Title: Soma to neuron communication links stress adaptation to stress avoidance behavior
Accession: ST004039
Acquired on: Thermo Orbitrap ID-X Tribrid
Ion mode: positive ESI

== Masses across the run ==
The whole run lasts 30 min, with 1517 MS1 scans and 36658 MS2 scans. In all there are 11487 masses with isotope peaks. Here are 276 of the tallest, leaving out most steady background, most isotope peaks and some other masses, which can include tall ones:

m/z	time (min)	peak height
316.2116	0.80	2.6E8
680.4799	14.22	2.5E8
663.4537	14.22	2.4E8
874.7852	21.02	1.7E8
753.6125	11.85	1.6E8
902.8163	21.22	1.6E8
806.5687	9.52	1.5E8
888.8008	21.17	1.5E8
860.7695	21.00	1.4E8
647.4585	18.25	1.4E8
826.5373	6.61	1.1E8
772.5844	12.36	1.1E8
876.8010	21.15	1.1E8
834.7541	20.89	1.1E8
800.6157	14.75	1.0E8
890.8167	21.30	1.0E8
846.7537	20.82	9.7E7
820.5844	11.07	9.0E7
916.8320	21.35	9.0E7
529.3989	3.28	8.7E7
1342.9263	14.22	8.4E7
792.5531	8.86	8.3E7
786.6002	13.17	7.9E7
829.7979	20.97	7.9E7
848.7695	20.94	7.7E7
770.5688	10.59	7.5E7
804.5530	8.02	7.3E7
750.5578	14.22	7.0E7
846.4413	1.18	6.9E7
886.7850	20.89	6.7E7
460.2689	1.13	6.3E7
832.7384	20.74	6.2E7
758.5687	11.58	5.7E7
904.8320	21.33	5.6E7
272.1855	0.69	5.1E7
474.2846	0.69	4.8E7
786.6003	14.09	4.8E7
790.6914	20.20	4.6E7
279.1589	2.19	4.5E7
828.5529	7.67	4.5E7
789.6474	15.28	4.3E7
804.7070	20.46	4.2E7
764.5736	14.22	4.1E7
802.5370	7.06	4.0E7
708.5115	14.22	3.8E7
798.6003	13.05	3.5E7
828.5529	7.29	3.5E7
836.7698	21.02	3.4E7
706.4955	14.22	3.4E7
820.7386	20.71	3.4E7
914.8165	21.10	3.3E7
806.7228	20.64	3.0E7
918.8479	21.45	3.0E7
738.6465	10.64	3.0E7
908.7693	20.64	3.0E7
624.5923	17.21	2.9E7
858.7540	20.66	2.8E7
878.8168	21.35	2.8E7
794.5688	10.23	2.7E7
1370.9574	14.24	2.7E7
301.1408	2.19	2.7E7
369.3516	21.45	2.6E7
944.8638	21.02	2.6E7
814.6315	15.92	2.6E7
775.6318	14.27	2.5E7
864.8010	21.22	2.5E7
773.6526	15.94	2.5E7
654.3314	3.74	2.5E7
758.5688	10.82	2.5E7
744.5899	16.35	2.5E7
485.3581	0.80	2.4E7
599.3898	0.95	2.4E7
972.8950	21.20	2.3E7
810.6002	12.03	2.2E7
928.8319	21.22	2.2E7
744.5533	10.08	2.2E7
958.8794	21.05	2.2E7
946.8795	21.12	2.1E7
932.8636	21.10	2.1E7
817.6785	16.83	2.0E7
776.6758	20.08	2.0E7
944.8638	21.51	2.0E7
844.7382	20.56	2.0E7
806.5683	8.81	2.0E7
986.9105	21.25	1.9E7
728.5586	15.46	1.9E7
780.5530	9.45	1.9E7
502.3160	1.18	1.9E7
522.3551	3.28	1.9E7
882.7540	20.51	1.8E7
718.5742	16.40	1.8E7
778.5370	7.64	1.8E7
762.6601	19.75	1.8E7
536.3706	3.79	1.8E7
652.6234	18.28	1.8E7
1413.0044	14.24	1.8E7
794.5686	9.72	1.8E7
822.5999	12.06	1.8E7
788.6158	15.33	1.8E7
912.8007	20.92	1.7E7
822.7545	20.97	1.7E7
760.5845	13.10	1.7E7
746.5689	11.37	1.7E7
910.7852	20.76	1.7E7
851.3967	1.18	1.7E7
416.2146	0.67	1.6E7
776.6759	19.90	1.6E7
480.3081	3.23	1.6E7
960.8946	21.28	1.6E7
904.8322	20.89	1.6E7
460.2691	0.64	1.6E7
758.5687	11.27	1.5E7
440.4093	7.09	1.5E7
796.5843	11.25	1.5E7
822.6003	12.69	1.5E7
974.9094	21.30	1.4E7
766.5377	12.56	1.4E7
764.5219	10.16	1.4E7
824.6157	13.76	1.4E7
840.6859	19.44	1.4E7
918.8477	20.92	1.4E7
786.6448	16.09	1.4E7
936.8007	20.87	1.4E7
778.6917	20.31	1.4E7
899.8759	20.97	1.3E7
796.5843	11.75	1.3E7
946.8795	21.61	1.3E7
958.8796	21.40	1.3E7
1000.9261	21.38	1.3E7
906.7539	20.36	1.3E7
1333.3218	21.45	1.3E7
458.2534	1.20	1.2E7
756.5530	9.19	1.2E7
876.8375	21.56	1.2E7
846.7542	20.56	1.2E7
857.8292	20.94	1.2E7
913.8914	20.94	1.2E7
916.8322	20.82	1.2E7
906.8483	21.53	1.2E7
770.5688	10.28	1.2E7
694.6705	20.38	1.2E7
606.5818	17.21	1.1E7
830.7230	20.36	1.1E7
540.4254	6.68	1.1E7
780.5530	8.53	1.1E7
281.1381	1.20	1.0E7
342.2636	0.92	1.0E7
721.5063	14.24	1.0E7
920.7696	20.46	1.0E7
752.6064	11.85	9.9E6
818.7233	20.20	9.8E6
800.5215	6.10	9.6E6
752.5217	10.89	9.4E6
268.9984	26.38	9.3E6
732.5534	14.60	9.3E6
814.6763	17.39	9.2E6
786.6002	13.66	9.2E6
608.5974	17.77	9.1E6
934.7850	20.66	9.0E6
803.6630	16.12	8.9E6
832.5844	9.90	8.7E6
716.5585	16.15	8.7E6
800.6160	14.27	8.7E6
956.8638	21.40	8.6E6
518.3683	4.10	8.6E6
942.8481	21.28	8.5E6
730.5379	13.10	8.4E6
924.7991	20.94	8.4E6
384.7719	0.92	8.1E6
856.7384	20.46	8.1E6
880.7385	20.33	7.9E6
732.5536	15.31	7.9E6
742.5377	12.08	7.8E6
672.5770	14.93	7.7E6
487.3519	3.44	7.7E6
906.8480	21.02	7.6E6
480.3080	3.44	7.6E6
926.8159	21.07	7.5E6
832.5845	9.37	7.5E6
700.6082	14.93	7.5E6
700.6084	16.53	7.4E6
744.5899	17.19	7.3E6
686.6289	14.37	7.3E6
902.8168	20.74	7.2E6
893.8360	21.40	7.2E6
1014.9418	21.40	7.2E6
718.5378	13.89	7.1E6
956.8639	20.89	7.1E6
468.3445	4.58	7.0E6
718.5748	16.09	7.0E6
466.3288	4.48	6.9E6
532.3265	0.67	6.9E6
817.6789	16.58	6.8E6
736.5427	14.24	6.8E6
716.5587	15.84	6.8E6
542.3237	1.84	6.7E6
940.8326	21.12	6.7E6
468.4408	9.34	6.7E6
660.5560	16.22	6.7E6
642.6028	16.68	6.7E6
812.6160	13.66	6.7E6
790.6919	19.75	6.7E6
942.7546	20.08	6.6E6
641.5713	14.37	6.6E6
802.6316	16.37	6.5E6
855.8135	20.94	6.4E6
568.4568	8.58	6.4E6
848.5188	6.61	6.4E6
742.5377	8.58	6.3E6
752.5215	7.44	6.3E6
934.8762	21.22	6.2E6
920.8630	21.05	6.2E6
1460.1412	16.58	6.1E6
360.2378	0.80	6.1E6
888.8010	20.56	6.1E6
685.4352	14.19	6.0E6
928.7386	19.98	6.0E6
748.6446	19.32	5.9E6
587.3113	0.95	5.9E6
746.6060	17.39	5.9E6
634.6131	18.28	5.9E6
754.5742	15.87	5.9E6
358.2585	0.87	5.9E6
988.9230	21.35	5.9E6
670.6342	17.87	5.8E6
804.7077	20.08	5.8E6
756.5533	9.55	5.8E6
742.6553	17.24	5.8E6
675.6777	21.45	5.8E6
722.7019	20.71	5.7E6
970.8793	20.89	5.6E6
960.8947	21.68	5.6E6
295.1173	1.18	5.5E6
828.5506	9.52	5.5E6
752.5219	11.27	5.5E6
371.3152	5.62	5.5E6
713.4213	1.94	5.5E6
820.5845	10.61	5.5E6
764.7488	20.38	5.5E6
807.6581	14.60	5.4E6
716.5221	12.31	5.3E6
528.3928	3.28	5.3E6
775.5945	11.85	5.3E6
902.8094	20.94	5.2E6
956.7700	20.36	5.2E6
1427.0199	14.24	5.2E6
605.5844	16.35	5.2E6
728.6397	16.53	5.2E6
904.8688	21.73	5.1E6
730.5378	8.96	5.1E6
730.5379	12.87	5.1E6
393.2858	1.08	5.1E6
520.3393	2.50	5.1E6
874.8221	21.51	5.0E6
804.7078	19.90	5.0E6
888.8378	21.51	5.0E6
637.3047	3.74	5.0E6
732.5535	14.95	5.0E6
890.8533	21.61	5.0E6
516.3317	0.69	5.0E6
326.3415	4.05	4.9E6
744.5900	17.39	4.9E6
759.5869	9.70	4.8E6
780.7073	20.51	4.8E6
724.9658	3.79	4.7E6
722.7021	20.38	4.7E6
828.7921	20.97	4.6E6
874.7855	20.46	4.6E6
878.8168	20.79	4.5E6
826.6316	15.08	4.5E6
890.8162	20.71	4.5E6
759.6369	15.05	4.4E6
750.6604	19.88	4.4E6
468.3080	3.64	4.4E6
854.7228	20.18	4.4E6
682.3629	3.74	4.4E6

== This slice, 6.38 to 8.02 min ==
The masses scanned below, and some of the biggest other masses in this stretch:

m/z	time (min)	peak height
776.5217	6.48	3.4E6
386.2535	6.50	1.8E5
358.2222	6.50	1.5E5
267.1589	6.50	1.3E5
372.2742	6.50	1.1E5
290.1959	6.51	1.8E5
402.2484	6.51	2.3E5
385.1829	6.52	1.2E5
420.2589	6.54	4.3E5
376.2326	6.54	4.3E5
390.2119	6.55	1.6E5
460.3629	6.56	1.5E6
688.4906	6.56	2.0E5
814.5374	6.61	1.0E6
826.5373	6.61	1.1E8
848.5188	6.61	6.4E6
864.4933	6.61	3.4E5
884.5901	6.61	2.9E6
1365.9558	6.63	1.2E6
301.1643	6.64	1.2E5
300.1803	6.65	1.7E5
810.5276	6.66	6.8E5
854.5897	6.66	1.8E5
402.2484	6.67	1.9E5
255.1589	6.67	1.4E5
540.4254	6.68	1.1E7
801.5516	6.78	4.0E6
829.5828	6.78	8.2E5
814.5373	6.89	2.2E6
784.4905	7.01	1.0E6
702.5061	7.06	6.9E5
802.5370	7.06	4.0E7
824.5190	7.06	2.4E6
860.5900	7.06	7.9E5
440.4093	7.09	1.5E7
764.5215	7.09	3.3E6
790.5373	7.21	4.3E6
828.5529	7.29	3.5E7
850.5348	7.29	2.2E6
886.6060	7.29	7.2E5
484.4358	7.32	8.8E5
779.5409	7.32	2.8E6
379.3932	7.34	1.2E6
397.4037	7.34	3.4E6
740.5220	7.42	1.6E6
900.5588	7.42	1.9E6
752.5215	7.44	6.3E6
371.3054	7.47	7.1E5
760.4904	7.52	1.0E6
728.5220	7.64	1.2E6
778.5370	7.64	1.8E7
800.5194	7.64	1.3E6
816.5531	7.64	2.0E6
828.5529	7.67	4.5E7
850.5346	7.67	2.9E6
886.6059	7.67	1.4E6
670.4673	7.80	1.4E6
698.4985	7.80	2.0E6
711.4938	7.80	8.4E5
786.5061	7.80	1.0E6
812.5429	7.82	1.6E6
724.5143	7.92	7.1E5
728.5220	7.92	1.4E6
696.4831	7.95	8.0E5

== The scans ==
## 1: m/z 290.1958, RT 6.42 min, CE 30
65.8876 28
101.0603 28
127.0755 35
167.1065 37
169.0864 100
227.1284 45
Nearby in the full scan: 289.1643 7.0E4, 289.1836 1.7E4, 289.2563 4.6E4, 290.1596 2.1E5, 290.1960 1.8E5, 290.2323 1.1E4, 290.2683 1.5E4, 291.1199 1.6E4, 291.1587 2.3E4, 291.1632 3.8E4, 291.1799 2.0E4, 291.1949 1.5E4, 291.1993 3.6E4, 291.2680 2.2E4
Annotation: C14H28NO5+; most likely C14H24O5 as [M+NH4]+. No structure assigned. Some main peaks are unassigned, so the spectrum may be mixed. The spectrum may be mixed.

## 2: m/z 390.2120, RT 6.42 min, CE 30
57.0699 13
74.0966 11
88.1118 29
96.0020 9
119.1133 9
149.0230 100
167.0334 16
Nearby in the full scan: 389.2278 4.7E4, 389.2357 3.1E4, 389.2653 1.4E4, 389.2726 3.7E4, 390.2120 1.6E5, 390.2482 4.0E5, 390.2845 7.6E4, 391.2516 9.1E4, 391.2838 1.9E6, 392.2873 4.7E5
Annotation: Best ion formula, uncertain: C18H32NO8+. The call may need more than this one scan. The spectrum may be mixed.
Peaks: 57.0699: C4H9+; 149.0230: C8H5O3+; 167.0334: C8H7O4+

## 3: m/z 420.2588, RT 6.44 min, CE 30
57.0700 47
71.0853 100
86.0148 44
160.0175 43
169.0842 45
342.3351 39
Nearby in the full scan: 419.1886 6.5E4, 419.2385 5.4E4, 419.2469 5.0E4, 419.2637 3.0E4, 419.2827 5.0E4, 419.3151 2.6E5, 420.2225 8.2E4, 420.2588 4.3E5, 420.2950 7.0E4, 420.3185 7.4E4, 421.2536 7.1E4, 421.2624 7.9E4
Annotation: C20H38NO8+; most likely C20H34O8 as [M+NH4]+. No structure assigned. This scan alone may not settle the call.
Peaks: 57.0700: C4H9+; 71.0853: C5H11+

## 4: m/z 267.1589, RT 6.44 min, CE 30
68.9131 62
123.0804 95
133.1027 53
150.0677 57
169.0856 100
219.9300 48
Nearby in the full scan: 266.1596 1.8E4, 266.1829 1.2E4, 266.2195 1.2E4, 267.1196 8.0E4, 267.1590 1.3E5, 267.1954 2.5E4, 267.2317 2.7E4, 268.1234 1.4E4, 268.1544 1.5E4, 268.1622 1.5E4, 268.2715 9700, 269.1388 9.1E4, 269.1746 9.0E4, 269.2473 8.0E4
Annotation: Best ion formula, uncertain: C15H23O4+. The spectrum may be mixed.
Peaks: 123.0804: C8H11O+; 150.0677: C9H10O2+•; 169.0856: C9H13O3+ loss of C6H10O

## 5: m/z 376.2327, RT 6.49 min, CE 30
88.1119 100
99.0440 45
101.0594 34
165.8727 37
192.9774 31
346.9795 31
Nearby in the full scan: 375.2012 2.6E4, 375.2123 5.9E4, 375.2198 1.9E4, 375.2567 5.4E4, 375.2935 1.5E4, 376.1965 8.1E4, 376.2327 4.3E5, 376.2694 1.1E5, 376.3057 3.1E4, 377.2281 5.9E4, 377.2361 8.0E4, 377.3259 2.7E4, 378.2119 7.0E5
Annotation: Best ion formula, uncertain: C18H34NO7+. This scan alone may not settle the call.
Peaks: 88.1119: C5H14N+; 99.0440: C5H7O2+; 101.0594: C5H9O2+

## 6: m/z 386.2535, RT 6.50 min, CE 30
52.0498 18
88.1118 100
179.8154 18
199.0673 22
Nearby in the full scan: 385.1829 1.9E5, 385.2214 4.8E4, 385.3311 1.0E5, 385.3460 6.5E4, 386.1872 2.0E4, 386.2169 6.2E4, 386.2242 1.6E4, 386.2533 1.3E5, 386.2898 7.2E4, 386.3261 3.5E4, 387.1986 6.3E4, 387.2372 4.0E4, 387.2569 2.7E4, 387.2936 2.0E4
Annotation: Best ion formula, uncertain: C20H36NO6+. This scan alone may not settle the call. The spectrum may be mixed.
Peaks: 88.1118: C5H14N+

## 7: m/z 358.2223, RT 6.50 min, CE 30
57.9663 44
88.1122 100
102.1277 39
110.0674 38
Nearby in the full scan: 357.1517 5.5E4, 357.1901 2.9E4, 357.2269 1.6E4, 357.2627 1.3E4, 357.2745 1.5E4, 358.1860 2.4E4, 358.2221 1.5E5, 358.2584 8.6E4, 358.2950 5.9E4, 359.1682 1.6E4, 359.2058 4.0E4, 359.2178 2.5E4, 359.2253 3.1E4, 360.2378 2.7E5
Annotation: Best ion formula, uncertain: C18H32NO6+. This ion alone may not settle the call. The spectrum may be mixed.
Peaks: 88.1122: C5H14N+; 102.1277: C6H16N+

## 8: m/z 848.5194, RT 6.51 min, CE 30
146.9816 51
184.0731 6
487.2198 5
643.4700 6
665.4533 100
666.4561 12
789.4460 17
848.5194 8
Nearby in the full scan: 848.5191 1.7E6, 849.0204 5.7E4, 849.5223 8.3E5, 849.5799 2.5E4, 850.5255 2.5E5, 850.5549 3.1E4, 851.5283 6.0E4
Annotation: Probably PC 40:10, C48H76NO8P, as [M+Na]+.
Peaks: 146.9816: C2H5NaO4P+; 789.4460: C45H67NaO8P+ loss of C3H9N; 848.5194: C48H76NNaO8P+ precursor

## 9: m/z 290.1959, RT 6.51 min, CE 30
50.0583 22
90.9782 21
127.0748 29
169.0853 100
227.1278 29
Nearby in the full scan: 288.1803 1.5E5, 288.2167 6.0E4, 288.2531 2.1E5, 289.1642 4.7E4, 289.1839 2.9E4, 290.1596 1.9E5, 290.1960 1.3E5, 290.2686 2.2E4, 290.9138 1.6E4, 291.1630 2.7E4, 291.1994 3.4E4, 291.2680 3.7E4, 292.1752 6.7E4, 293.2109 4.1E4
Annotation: Best ion formula, uncertain: C14H28NO5+. This scan alone may not settle the call. Some main peaks are unassigned, so the spectrum may be mixed. The spectrum may be mixed.

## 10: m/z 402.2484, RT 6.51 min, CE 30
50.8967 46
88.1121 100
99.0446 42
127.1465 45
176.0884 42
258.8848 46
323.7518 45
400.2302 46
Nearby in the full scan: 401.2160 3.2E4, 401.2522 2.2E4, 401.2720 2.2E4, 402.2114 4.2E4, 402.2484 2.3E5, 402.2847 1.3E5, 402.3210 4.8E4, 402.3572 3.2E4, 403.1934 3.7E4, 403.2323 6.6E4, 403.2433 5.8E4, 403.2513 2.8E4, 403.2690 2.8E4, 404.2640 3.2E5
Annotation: Best ion formula, uncertain: C20H36NO7+. This ion alone may not settle the call. Some main peaks are unassigned, so the spectrum may be mixed. The spectrum may be mixed.

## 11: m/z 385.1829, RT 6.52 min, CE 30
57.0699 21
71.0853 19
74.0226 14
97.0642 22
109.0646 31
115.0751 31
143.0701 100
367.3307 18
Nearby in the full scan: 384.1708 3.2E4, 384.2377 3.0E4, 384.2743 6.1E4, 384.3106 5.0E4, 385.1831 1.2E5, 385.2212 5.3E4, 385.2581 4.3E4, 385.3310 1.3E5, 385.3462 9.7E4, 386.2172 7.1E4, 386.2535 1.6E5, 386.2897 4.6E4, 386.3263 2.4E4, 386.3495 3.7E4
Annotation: By mass alone: 143.0701 C7H11O3+, 115.0751 C6H11O2+, 109.0646 C7H9O+, 97.0642 C6H9O+, 71.0853 C5H11+, 57.0699 C4H9+. Formula: undetermined. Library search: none. The spectrum may be mixed.

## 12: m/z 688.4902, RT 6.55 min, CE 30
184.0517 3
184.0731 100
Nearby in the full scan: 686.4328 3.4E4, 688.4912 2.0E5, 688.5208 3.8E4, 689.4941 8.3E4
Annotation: Ion formula C37H71NO8P+; adduct and structure open. Likely class: Glycerophospholipids.
Peaks: 184.0731: C5H15NO4P+

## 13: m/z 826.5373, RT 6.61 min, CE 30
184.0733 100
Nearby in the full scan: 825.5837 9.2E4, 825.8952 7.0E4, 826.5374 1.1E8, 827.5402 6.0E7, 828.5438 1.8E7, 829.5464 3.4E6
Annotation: Appears at about the same time as scan 8, and the two masses fit one molecule, C48H76NO8P, as [M+Na]+ there and [M+H]+ here. [M+H]+ of PC 40:10, C48H76NO8P.
Peaks: 184.0733: C5H15NO4P+

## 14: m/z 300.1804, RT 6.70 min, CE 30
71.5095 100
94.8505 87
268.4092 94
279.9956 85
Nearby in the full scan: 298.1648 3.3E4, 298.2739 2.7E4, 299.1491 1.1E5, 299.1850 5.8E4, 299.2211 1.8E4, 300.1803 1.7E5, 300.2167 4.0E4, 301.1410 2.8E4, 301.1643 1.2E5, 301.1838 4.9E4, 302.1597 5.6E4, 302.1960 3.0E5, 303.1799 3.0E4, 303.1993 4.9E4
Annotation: Best ion formula, uncertain: C15H26NO5+. This scan alone may not settle the call. Some main peaks are unassigned, so the spectrum may be mixed.

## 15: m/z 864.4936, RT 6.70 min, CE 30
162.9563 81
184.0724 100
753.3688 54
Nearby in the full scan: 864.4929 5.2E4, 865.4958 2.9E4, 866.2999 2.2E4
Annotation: Elutes with scan 8, and together they fit one molecule, C48H76NO8P, as [M+Na]+ there and [M+K]+ here. Probably PC 40:10, C48H76NO8P, as [M+K]+. This ion alone may not settle the call.
Peaks: 162.9563: C2H5KO4P+

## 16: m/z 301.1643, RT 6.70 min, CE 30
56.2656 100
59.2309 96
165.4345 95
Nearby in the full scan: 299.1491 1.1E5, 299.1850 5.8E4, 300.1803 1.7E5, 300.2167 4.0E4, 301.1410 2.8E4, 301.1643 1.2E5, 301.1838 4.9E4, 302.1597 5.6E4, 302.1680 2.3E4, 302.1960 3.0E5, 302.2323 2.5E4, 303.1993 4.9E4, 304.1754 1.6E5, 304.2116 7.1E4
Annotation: Best ion formula, uncertain: C15H25O6+. This ion alone may not settle the call. Some main peaks are unassigned, so the spectrum may be mixed.

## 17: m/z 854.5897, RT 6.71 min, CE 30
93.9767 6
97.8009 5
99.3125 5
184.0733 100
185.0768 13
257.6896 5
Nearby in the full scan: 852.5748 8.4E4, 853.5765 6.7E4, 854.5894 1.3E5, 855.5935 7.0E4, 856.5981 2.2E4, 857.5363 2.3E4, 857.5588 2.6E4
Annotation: Tentatively the lipid PS 41:4 (C47H84NO10P, [M+H]+). This scan alone may not settle the call.
Peaks: 184.0733: C5H15NO4P+

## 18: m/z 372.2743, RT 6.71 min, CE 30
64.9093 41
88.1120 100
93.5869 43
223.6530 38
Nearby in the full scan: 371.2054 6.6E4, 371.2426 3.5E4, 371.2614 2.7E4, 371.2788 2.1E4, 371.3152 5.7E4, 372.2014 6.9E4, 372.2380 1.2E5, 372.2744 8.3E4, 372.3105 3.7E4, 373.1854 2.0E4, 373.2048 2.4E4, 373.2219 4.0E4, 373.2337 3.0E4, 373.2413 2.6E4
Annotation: Best ion formula, uncertain: C20H38NO5+. This scan alone may not settle the call. Some main peaks are unassigned, so the spectrum may be mixed. The spectrum may be mixed.

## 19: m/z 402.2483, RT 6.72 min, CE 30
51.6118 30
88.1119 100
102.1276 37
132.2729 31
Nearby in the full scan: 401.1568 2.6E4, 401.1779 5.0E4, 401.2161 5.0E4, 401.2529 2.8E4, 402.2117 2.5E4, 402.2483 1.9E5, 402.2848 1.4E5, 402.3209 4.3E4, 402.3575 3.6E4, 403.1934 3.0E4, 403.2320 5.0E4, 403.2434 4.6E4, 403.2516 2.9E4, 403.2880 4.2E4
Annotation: Best ion formula, uncertain: C20H36NO7+. This ion alone may not settle the call. The spectrum may be mixed.
Peaks: 88.1119: C5H14N+; 102.1276: C6H16N+

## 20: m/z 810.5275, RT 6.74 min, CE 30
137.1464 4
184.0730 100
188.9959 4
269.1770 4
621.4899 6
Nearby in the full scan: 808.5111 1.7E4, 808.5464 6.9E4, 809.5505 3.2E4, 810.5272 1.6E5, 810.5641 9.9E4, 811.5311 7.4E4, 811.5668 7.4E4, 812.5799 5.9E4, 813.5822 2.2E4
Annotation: C44H77NO10P+; most likely C44H76NO10P as [M+H]+. No structure assigned. Likely class: Glycerophospholipids.
Peaks: 184.0730: C5H15NO4P+
Possible structures (probability): CCCCCC=CCC1C=CC(=O)C1=CC1OC1CCCC(=O)OC(COC(=O)CCCCCCCCCCCCCCC)COP(=O)(O)OCC[N+](C)(C)C as [M]+: 8%; CCCCCC=CCC1C=CC(=O)C1=CC1OC1CCCC(=O)OC(COC(=O)CCCCCCCCCCCCCCC)COP(=O)([O-])OCC[N+](C)(C)C as [M+H]+: 6%; CCCCCCCCCCCCCCCC(=O)OCC(COP(=O)([O-])OCC[N+](C)(C)C)OC(=O)CCCC=CCC1C=CC(=O)C1=CC1OC1CCCCC as [M+H]+: 4%; not listed: 82%

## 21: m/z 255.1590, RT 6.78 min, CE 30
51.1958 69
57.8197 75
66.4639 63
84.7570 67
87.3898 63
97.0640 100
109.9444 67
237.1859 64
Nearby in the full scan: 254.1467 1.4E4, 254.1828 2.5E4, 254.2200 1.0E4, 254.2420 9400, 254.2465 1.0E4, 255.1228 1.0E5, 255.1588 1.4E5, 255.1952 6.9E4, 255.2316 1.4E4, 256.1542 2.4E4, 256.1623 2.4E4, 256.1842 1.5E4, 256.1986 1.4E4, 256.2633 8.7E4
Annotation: Best ion formula, uncertain: C14H23O4+. This scan alone may not settle the call. Some main peaks are unassigned, so the spectrum may be mixed. The spectrum may be mixed.

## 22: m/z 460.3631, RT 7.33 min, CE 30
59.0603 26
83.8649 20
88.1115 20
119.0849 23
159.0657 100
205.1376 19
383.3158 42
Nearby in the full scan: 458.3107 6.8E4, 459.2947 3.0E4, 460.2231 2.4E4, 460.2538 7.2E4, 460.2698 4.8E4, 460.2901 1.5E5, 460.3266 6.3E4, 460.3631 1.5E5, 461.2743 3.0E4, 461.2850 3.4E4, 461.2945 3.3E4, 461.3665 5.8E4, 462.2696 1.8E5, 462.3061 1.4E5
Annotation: Ion formula C25H50NO6+; adduct and structure open.
Peaks: 119.0849: C9H11+; 159.0657: C7H11O4+; 383.3158: C23H43O4+ loss of C2H7NO2

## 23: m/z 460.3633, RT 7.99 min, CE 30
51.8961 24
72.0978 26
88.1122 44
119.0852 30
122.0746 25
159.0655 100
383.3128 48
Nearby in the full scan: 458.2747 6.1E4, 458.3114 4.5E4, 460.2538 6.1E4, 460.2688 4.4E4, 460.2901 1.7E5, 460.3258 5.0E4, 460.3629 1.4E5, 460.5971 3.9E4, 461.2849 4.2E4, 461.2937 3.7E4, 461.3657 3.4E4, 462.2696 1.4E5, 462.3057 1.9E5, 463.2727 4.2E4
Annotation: Ion formula C25H50NO6+; adduct and structure open. Likely class: Glycerolipids.
Peaks: 119.0852: C9H11+; 159.0655: C7H11O4+

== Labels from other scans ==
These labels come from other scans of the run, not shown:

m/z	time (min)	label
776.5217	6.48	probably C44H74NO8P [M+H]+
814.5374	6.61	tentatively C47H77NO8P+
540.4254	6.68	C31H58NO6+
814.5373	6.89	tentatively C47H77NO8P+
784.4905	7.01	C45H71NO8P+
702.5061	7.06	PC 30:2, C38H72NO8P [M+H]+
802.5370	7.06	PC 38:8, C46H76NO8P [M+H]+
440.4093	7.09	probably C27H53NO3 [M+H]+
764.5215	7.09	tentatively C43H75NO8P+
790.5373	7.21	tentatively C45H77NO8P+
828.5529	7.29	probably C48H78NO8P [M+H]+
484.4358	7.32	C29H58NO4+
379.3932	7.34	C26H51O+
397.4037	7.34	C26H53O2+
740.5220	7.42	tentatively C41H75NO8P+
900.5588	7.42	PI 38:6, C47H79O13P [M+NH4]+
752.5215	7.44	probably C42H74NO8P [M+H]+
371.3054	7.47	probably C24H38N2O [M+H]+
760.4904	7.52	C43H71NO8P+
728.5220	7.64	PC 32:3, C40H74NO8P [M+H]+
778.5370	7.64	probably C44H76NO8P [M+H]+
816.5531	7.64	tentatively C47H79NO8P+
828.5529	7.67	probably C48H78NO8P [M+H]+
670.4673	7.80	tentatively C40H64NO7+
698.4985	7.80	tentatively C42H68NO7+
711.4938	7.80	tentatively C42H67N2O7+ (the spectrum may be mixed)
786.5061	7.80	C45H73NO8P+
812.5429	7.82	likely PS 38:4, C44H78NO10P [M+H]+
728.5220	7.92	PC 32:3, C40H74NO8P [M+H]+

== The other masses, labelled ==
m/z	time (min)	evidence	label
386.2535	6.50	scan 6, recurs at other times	tentatively C20H36NO6+ (the spectrum may be mixed) (perhaps background, or a peak's tail)
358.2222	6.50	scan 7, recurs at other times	tentatively C18H32NO6+ (the spectrum may be mixed) (perhaps background, or a peak's tail)
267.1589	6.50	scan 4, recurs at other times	tentatively C15H23O4+ (the spectrum may be mixed) (perhaps background, or a peak's tail)
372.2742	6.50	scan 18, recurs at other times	tentatively C20H38NO5+ (the spectrum may be mixed) (perhaps background, or a peak's tail)
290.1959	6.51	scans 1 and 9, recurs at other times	probably C14H24O5 [M+NH4]+ (the spectrum may be mixed) (perhaps background, or a peak's tail)
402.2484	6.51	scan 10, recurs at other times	tentatively C20H36NO7+ (the spectrum may be mixed) (perhaps background, or a peak's tail)
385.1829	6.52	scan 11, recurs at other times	unlabelled (perhaps background, or a peak's tail)
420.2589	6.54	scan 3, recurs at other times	probably C20H34O8 [M+NH4]+ (perhaps background, or a peak's tail)
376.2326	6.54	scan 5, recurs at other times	tentatively C18H34NO7+ (perhaps background, or a peak's tail)
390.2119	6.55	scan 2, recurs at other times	tentatively C18H32NO8+ (the spectrum may be mixed) (perhaps background, or a peak's tail)
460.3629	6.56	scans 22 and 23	C25H50NO6+
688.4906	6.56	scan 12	C37H71NO8P+
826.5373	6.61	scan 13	PC 40:10, C48H76NO8P [M+H]+
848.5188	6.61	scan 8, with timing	probably [M+Na]+ of the molecule that gives 826.5373 (PC 40:10)
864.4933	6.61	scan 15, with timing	probably [M+K]+ of the molecule that gives 826.5373 (PC 40:10)
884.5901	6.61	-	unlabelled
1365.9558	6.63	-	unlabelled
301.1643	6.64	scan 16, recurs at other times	tentatively C15H25O6+ (the spectrum may be mixed) (perhaps background, or a peak's tail)
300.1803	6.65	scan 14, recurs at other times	tentatively C15H26NO5+ (the spectrum may be mixed) (perhaps background, or a peak's tail)
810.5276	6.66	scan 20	probably C44H76NO10P [M+H]+
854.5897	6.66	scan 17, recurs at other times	tentatively PS 41:4, C47H84NO10P [M+H]+ (perhaps background, or a peak's tail)
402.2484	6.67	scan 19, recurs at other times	tentatively C20H36NO7+ (the spectrum may be mixed) (perhaps background, or a peak's tail)
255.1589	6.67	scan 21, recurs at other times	tentatively C14H23O4+ (the spectrum may be mixed) (perhaps background, or a peak's tail)
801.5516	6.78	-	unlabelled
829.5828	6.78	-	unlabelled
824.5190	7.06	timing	probably [M+Na]+ of the molecule that gives 802.5370 (PC 38:8)
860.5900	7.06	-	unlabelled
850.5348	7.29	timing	probably [M+Na]+ of the molecule that gives 828.5529 (C48H78NO8P)
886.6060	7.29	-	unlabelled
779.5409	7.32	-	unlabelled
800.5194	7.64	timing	probably [M+Na]+ of the molecule that gives 778.5370 (C44H76NO8P)
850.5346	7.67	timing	probably [M+Na]+ of the molecule that gives 828.5529 (C48H78NO8P)
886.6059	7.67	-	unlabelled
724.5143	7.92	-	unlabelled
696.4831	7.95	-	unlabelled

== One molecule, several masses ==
- At 6.61 min, 3 masses probably come from one molecule, PC 40:10 (C48H76NO8P): 826.5373 [M+H]+, 848.5188 [M+Na]+ and 864.4933 [M+K]+.
- At 7.06 min, 2 masses probably come from one molecule, PC 38:8 (C46H76NO8P): 802.5370 [M+H]+ and 824.5190 [M+Na]+.
- At 7.29 min, 2 masses probably come from one molecule, C48H78NO8P: 828.5529 [M+H]+ and 850.5348 [M+Na]+.
- At 7.64 min, 2 masses probably come from one molecule, C44H76NO8P: 778.5370 [M+H]+ and 800.5194 [M+Na]+.
- At 7.67 min, 2 masses probably come from one molecule, C48H78NO8P: 828.5529 [M+H]+ and 850.5346 [M+Na]+.